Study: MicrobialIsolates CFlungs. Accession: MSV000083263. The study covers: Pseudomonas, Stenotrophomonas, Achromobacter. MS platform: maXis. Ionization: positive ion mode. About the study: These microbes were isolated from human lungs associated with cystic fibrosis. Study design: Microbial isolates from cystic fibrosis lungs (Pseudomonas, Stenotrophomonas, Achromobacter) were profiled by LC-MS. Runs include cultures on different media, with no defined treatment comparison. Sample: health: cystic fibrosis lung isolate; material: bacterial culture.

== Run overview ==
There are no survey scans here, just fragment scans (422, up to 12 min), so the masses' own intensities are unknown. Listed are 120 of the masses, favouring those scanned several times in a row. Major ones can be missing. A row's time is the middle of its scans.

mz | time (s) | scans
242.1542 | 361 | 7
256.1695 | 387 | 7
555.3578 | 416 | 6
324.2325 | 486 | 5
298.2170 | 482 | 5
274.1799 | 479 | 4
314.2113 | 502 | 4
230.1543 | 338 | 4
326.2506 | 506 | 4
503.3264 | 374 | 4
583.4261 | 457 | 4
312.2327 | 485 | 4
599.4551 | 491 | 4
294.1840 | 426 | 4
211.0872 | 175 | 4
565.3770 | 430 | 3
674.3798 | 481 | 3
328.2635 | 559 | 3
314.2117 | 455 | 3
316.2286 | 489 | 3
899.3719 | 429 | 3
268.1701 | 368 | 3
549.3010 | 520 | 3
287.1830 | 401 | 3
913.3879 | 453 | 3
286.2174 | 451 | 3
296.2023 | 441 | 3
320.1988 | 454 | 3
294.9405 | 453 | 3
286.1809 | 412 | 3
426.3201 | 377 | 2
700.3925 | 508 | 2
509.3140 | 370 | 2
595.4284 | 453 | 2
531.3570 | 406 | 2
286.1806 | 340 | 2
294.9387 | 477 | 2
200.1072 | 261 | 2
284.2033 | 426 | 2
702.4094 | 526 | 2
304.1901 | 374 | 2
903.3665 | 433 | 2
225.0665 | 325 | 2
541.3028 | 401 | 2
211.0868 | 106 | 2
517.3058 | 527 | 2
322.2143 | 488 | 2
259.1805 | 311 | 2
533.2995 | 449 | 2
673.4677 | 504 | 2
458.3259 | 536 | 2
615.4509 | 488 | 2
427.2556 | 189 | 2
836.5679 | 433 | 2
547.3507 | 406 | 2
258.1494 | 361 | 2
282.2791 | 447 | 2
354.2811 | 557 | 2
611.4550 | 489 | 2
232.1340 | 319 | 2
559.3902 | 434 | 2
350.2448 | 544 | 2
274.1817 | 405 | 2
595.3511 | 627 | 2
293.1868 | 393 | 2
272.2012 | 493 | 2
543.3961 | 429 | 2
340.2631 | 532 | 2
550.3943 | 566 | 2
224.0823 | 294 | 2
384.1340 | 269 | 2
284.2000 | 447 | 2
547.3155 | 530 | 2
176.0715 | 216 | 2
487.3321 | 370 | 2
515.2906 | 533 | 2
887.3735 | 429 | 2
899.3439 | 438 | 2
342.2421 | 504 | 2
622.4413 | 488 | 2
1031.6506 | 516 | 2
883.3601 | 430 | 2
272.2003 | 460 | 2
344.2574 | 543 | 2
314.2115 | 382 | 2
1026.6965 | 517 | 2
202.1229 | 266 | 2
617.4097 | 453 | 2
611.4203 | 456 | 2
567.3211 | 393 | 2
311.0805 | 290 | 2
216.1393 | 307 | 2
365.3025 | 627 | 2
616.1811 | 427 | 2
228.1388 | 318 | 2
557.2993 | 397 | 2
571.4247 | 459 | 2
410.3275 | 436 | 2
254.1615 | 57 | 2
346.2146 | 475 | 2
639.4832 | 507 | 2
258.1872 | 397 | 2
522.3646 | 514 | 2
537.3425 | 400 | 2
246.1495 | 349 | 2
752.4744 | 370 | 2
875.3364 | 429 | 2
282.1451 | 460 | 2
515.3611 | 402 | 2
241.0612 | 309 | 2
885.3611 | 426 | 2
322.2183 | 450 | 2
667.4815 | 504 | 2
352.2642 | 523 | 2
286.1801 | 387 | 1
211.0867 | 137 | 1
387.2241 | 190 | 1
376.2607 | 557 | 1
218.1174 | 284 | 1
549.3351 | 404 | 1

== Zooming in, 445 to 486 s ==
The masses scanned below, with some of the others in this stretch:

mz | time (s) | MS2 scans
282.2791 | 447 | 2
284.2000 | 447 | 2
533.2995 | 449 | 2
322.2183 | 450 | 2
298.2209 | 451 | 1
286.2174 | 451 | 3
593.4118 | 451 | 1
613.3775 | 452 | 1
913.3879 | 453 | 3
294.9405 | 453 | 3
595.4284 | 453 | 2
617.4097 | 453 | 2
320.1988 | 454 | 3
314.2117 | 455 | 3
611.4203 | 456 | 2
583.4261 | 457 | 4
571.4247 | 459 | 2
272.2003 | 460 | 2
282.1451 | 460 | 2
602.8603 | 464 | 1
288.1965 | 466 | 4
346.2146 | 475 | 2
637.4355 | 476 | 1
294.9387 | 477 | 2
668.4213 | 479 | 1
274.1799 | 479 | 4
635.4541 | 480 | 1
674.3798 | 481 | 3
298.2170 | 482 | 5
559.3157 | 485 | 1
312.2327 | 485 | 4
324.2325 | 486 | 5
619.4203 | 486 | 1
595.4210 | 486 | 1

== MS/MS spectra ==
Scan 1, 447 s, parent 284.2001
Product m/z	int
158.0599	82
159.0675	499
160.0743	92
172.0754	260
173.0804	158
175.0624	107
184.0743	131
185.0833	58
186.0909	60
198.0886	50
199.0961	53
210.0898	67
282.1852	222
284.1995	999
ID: Likely formula C19H25NO ([M+H]+, ion C19H26NO+). (p = 0.85). Class: Quinolines and derivatives.
Fragment ions: m/z 284.1995 C19H26NO+ (precursor); m/z 186.0909 C12H12NO+ loss of C7H14; m/z 172.0754 C11H10NO+; m/z 160.0743 C10H10NO+; m/z 158.0599 C10H8NO+
Possible structures for C19H25NO [M+H]+ (probability): CCCCCCCC=CCc1cc(=O)c2ccccc2[nH]1 (in silico): 0.10; not listed: 0.90

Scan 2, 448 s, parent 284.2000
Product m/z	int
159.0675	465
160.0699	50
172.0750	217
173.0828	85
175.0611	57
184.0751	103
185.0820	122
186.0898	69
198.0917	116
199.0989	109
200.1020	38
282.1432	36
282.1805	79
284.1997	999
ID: Likely formula C19H25NO ([M+H]+, ion C19H26NO+). (p = 0.86). Class: Quinolines and derivatives.
Fragment ions: m/z 284.1997 C19H26NO+ (precursor); m/z 198.0917 C13H12NO+ loss of C6H14; m/z 186.0898 C12H12NO+ loss of C7H14; m/z 184.0751 C12H10NO+; m/z 172.0750 C11H10NO+
Possible structures for C19H25NO [M+H]+ (probability): CCCCCCCC=CCc1cc(=O)c2ccccc2[nH]1 (in silico): 0.10; not listed: 0.90

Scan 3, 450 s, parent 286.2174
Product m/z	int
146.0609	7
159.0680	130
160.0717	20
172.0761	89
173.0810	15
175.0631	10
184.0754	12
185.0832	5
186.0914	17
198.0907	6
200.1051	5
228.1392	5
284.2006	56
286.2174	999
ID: Tentatively 2-Decyl-1H-quinolin-4-one, CCCCCCCCCCc1cc(=O)c2ccccc2[nH]1 or a related isomer (C19H27NO, [M+H]+). (p = 0.54). Class: Quinolines and derivatives.
Fragment ions: m/z 286.2174 C19H28NO+ (precursor); m/z 228.1392 C15H18NO+ loss of C4H10; m/z 186.0914 C12H12NO+; m/z 172.0761 C11H10NO+; m/z 146.0609 C9H8NO+

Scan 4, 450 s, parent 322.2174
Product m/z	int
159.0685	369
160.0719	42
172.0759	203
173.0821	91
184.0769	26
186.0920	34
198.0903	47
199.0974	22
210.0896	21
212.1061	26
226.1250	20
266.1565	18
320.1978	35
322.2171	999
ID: Tentative composition C22H28NO+. (p = 0.58).
Fragment ions: m/z 322.2171 C22H28NO+ (precursor); m/z 266.1565 C18H20NO+ loss of C4H8; m/z 226.1250 C15H16NO+ loss of C7H12; m/z 212.1061 C14H14NO+; m/z 210.0896 C14H12NO+; m/z 198.0903 C13H12NO+; m/z 186.0920 C12H12NO+; m/z 184.0769 C12H10NO+; m/z 172.0759 C11H10NO+
Possible structures for C22H27NO [M+H]+ (probability): CCC=CCC=CCC=CCCCc1cc(=O)c2ccccc2[nH]1 (in silico): 0.21; not listed: 0.79

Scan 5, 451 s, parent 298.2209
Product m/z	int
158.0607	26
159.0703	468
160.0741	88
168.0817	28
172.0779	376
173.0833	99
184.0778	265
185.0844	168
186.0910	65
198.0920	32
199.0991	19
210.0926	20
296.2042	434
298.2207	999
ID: Ranked ion formulas (unconfirmed): C17H32NOS+, score 0.35.

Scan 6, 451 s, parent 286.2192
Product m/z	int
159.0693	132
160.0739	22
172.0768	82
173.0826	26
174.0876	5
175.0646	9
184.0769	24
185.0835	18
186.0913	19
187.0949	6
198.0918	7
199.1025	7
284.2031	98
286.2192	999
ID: Tentatively 2-Decyl-1H-quinolin-4-one, CCCCCCCCCCc1cc(=O)c2ccccc2[nH]1 or a related isomer (C19H27NO, [M+H]+). (p = 0.53). Class: Quinolines and derivatives.
Fragment ions: m/z 286.2192 C19H28NO+ (precursor); m/z 186.0913 C12H12NO+; m/z 172.0768 C11H10NO+

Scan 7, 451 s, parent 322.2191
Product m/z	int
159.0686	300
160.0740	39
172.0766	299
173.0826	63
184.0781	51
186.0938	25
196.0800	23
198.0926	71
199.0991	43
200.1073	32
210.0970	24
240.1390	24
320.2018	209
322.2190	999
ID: Tentative composition C22H28NO+. (p = 0.58).
Fragment ions: m/z 322.2190 C22H28NO+ (precursor); m/z 240.1390 C16H18NO+ loss of C6H10; m/z 200.1073 C13H14NO+; m/z 198.0926 C13H12NO+; m/z 172.0766 C11H10NO+
Possible structures for C22H27NO [M+H]+ (probability): CCC=CCC=CCC=CCCCc1cc(=O)c2ccccc2[nH]1 (in silico): 0.21; not listed: 0.79

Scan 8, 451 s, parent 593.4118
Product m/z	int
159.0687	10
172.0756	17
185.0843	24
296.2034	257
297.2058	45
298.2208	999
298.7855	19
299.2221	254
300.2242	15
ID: Composition C38H54N2NaO2+; not identified further. Another ion of the same compound would help confirm this. Much of the strong signal is not assigned to this ion.

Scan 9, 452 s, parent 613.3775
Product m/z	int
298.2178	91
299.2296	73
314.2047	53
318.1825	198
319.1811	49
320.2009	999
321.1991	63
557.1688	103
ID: Likely formula C20H25NO ([2M+Na]+, ion C40H50N2NaO2+). Another ion of the same compound would help confirm this. (p = 0.84).
Fragment ions: m/z 321.1991 C21H25N2O+; m/z 298.2178 C20H28NO+

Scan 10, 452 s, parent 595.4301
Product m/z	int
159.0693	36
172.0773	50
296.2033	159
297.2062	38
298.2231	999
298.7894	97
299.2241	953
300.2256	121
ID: Tentative composition C40H55N2O2+. Much of the strong signal is not assigned to this ion.

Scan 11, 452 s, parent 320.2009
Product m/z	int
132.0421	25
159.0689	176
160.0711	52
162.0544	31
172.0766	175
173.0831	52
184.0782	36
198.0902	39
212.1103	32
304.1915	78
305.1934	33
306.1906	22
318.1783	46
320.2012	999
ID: Likely formula C20H27NO ([M+Na]+, ion C20H27NNaO+). (p = 0.92). Class: Quinolines and derivatives. Another ion of the same compound would help confirm this.
Fragment ions: m/z 320.2012 C20H27NNaO+ (precursor); m/z 172.0766 C11H10NO+; m/z 132.0421 C6H7NNaO+

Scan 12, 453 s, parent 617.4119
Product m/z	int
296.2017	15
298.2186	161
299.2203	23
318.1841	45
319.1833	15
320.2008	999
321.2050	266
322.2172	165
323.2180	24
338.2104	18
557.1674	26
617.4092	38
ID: Appears at about the same time as scan 11, and together they fit one molecule, C20H27NO, as [M+Na]+ there and [2M+Na]+ here. So this ion is probably C40H54N2NaO2+.
Fragment ions: m/z 617.4092 C40H54N2NaO2+ (precursor); m/z 298.2186 C20H28NO+

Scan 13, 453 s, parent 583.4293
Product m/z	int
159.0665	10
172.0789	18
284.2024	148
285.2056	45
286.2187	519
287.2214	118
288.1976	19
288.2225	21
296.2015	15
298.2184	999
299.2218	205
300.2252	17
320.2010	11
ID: Ranked ion formulas (unconfirmed): C32H59N2O7+, score 0.11.

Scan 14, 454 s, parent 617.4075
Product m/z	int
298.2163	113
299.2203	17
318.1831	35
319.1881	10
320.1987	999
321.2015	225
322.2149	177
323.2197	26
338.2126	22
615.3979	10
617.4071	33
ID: Appears at about the same time as scan 11, and the two masses fit one molecule, C20H27NO, as [M+Na]+ there and [2M+Na]+ here. So this ion is probably C40H54N2NaO2+.

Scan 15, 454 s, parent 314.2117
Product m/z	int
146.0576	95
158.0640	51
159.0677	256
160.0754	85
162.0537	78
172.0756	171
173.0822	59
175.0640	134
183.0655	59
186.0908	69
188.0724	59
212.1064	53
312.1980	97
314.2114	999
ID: Composition C20H28NO2+; not identified further. (p = 1.00). Class: Quinolines and derivatives.
Fragment ions: m/z 314.2114 C20H28NO2+ (precursor); m/z 212.1064 C14H14NO+; m/z 188.0724 C11H10NO2+; m/z 186.0908 C12H12NO+; m/z 172.0756 C11H10NO+; m/z 162.0537 C9H8NO2+; m/z 160.0754 C10H10NO+

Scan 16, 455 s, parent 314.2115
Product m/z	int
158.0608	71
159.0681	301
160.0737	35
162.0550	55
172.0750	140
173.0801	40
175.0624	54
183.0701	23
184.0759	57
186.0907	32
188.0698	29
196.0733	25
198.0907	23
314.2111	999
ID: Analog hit: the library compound | CCCCCC=CCc1c(C)c(O)c2ccccc2[n+]1[O-] | [M+H]+ | delta +28.0313 | +C2H4. (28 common, 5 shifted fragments) Formula C20H27NO2, [M+H]+. The formula is firmer than the structure.
Fragment ions: m/z 314.2111 C20H28NO2+ (precursor); m/z 198.0907 C13H12NO+; m/z 188.0698 C11H10NO2+; m/z 186.0907 C12H12NO+; m/z 184.0759 C12H10NO+; m/z 172.0750 C11H10NO+; m/z 162.0550 C9H8NO2+; m/z 158.0608 C10H8NO+

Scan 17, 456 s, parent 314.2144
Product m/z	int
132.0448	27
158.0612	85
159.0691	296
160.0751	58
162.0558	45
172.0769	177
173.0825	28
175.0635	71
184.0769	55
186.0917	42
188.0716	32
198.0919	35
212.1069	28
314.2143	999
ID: Likely formula C20H27NO2 ([M+H]+, ion C20H28NO2+). (p = 0.92). Class: Quinolines and derivatives.
Fragment ions: m/z 314.2143 C20H28NO2+ (precursor); m/z 212.1069 C14H14NO+; m/z 198.0919 C13H12NO+; m/z 188.0716 C11H10NO2+; m/z 186.0917 C12H12NO+; m/z 184.0769 C12H10NO+; m/z 172.0769 C11H10NO+; m/z 162.0558 C9H8NO2+; m/z 158.0612 C10H8NO+; m/z 132.0448 C8H6NO+

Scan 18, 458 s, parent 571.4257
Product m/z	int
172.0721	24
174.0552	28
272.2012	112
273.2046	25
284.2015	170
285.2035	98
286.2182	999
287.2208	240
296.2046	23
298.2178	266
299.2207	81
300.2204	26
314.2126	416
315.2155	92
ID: Likely formula C19H27NO ([2M+H]+, ion C38H55N2O2+). (p = 0.87). Class: Quinolines and derivatives. Another ion of the same compound would help confirm this.
Fragment ions: m/z 314.2126 C20H28NO2+; m/z 298.2178 C20H28NO+; m/z 286.2182 C19H28NO+; m/z 284.2015 C19H26NO+; m/z 272.2012 C18H26NO+

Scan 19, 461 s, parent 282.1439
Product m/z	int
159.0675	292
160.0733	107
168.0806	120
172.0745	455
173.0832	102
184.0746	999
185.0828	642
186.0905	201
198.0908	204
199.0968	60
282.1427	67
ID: Ranked ion formulas (unconfirmed): C13H20N3O4+, score 0.10.

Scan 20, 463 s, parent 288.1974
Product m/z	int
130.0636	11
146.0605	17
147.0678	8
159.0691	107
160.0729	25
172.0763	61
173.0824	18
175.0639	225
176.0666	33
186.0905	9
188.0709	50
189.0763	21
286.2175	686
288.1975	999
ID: Composition C18H26NO2+; not identified further.

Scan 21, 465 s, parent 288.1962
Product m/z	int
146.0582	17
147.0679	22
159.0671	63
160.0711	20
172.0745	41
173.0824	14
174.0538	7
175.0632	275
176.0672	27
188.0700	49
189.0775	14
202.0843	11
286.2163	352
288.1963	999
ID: Composition C18H26NO2+; not identified further. (p = 1.00). Class: Quinolines and derivatives.
Fragment ions: m/z 288.1963 C18H26NO2+ (precursor); m/z 188.0700 C11H10NO2+; m/z 172.0745 C11H10NO+

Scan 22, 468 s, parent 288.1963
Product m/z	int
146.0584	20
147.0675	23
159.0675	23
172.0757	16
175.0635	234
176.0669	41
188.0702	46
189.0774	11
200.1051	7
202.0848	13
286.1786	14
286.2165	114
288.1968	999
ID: Composition C18H26NO2+; not identified further. (p = 1.00). Class: Quinolines and derivatives.
Fragment ions: m/z 288.1968 C18H26NO2+ (precursor); m/z 202.0848 C12H12NO2+ loss of C6H14; m/z 188.0702 C11H10NO2+; m/z 172.0757 C11H10NO+; m/z 146.0584 C9H8NO+

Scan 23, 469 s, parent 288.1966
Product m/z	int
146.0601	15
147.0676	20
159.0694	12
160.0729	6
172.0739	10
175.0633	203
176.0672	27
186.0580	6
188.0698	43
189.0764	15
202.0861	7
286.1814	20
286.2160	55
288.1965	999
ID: Composition C18H26NO2+; not identified further. (p = 1.00). Class: Quinolines and derivatives.
Fragment ions: m/z 288.1965 C18H26NO2+ (precursor); m/z 188.0698 C11H10NO2+; m/z 172.0739 C11H10NO+; m/z 146.0601 C9H8NO+

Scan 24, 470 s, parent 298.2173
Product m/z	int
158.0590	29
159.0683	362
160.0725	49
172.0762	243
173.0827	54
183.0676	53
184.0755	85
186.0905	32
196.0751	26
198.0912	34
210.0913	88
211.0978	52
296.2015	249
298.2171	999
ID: Likely formula C20H27NO ([M+H]+, ion C20H28NO+). (p = 0.99). Class: Quinolines and derivatives.
Fragment ions: m/z 298.2171 C20H28NO+ (precursor); m/z 198.0912 C13H12NO+; m/z 186.0905 C12H12NO+; m/z 184.0755 C12H10NO+; m/z 172.0762 C11H10NO+; m/z 158.0590 C10H8NO+

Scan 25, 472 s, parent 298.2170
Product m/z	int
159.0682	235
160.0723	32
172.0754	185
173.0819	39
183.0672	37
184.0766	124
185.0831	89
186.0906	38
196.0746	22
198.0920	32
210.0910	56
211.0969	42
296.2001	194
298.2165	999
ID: Ranked ion formulas (unconfirmed): C20H28NO+, score 0.87. Top candidate: [M+H]+ of C20H27NO. Under C20H28NO+: fragments: 198.0920 C13H12NO+, 186.0906 C12H12NO+, 184.0766 C12H10NO+, 172.0754 C11H10NO+.

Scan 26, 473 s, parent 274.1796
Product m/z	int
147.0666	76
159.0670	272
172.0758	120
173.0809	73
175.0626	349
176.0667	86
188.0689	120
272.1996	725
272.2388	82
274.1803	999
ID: Likely formula C17H23NO2 ([M+H]+, ion C17H24NO2+).

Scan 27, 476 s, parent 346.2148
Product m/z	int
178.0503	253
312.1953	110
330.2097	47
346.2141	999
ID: Tentative composition C22H29NNaO+. Another ion of the same compound would help confirm this.

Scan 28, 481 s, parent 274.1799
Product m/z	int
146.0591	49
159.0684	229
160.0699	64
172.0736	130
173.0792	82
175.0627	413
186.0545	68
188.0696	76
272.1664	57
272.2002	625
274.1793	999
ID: Likely formula C17H23NO2 ([M+H]+, ion C17H24NO2+).

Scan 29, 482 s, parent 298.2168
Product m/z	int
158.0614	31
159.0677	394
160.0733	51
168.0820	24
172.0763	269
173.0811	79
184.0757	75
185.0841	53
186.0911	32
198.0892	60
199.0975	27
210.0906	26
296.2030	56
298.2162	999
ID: Tentatively CCCCCCCCC=CCc1cc(=O)c2ccccc2[nH]1 or a related isomer (C20H27NO, [M+H]+). (p = 0.52). Class: Quinolines and derivatives.
Fragment ions: m/z 298.2162 C20H28NO+ (precursor); m/z 186.0911 C12H12NO+; m/z 184.0757 C12H10NO+; m/z 172.0763 C11H10NO+; m/z 168.0820 C12H10N+; m/z 158.0614 C10H8NO+

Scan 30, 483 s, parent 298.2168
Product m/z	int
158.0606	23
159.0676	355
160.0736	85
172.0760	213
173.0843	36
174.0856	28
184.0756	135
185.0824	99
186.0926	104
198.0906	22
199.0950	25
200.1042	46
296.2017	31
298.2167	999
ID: Ranked ion formulas (unconfirmed): C20H28NO+, score 0.89. Top candidate: [M+H]+ of C20H27NO. Under C20H28NO+: fragments: 198.0906 C13H12NO+, 186.0926 C12H12NO+, 184.0756 C12H10NO+, 172.0760 C11H10NO+, 158.0606 C10H8NO+.

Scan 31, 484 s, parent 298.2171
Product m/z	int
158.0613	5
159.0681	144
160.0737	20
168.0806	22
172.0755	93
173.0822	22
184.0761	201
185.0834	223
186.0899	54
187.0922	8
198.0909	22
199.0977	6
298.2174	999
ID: C20H27NO, [M+H]+: c1c(CC=CCCCCCCCC)[nH]c2ccccc2c1=O or an isomer (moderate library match). The spectrum does not place double bonds or branches.
Fragment ions: m/z 298.2174 C20H28NO+ (precursor); m/z 198.0909 C13H12NO+; m/z 186.0899 C12H12NO+; m/z 184.0761 C12H10NO+; m/z 172.0755 C11H10NO+; m/z 158.0613 C10H8NO+

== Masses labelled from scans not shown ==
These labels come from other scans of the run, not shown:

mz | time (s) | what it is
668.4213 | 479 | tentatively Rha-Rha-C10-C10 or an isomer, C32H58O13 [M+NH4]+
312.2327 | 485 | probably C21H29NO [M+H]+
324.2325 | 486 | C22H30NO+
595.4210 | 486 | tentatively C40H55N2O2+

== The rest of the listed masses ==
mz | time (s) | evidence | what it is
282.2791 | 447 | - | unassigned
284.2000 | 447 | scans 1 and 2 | probably C19H25NO [M+H]+
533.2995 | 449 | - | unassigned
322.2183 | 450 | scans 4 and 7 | tentatively C22H28NO+
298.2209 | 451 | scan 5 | unassigned
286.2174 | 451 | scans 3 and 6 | tentatively 2-Decyl-1H-quinolin-4-one or an isomer, C19H27NO [M+H]+
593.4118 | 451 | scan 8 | probably C38H54N2NaO2+ (the spectrum may be mixed)
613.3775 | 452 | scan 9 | probably C20H25NO [2M+Na]+
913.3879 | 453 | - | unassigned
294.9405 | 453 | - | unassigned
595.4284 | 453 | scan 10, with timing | probably [2M+H]+ of the molecule that gives 320.1988 (C20H27NO)
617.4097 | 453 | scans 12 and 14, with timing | probably [2M+Na]+ of the molecule that gives 320.1988 (C20H27NO)
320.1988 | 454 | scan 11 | probably C20H27NO [M+Na]+
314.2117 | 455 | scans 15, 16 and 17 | probably C20H27NO2 [M+H]+
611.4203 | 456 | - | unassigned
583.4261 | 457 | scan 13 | unassigned
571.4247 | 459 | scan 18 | probably C19H27NO [2M+H]+
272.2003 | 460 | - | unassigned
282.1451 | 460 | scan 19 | unassigned
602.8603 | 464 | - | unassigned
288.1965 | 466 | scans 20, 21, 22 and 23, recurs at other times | probably C18H26NO2+ (perhaps background, or a peak's tail)
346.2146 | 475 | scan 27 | tentatively C22H29NNaO+
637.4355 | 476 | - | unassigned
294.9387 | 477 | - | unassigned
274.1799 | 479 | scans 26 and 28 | probably C17H23NO2 [M+H]+
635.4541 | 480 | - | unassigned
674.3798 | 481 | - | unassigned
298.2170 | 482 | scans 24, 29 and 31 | tentatively CCCCCCCCC=CCc1cc(=O)c2ccccc2[nH]1 or an isomer, C20H27NO [M+H]+
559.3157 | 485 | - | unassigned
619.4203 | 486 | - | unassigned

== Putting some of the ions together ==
- At 454 s, 3 masses probably come from one molecule, C20H27NO: 320.1988 [M+Na]+, 595.4284 [2M+H]+ and 617.4097 [2M+Na]+.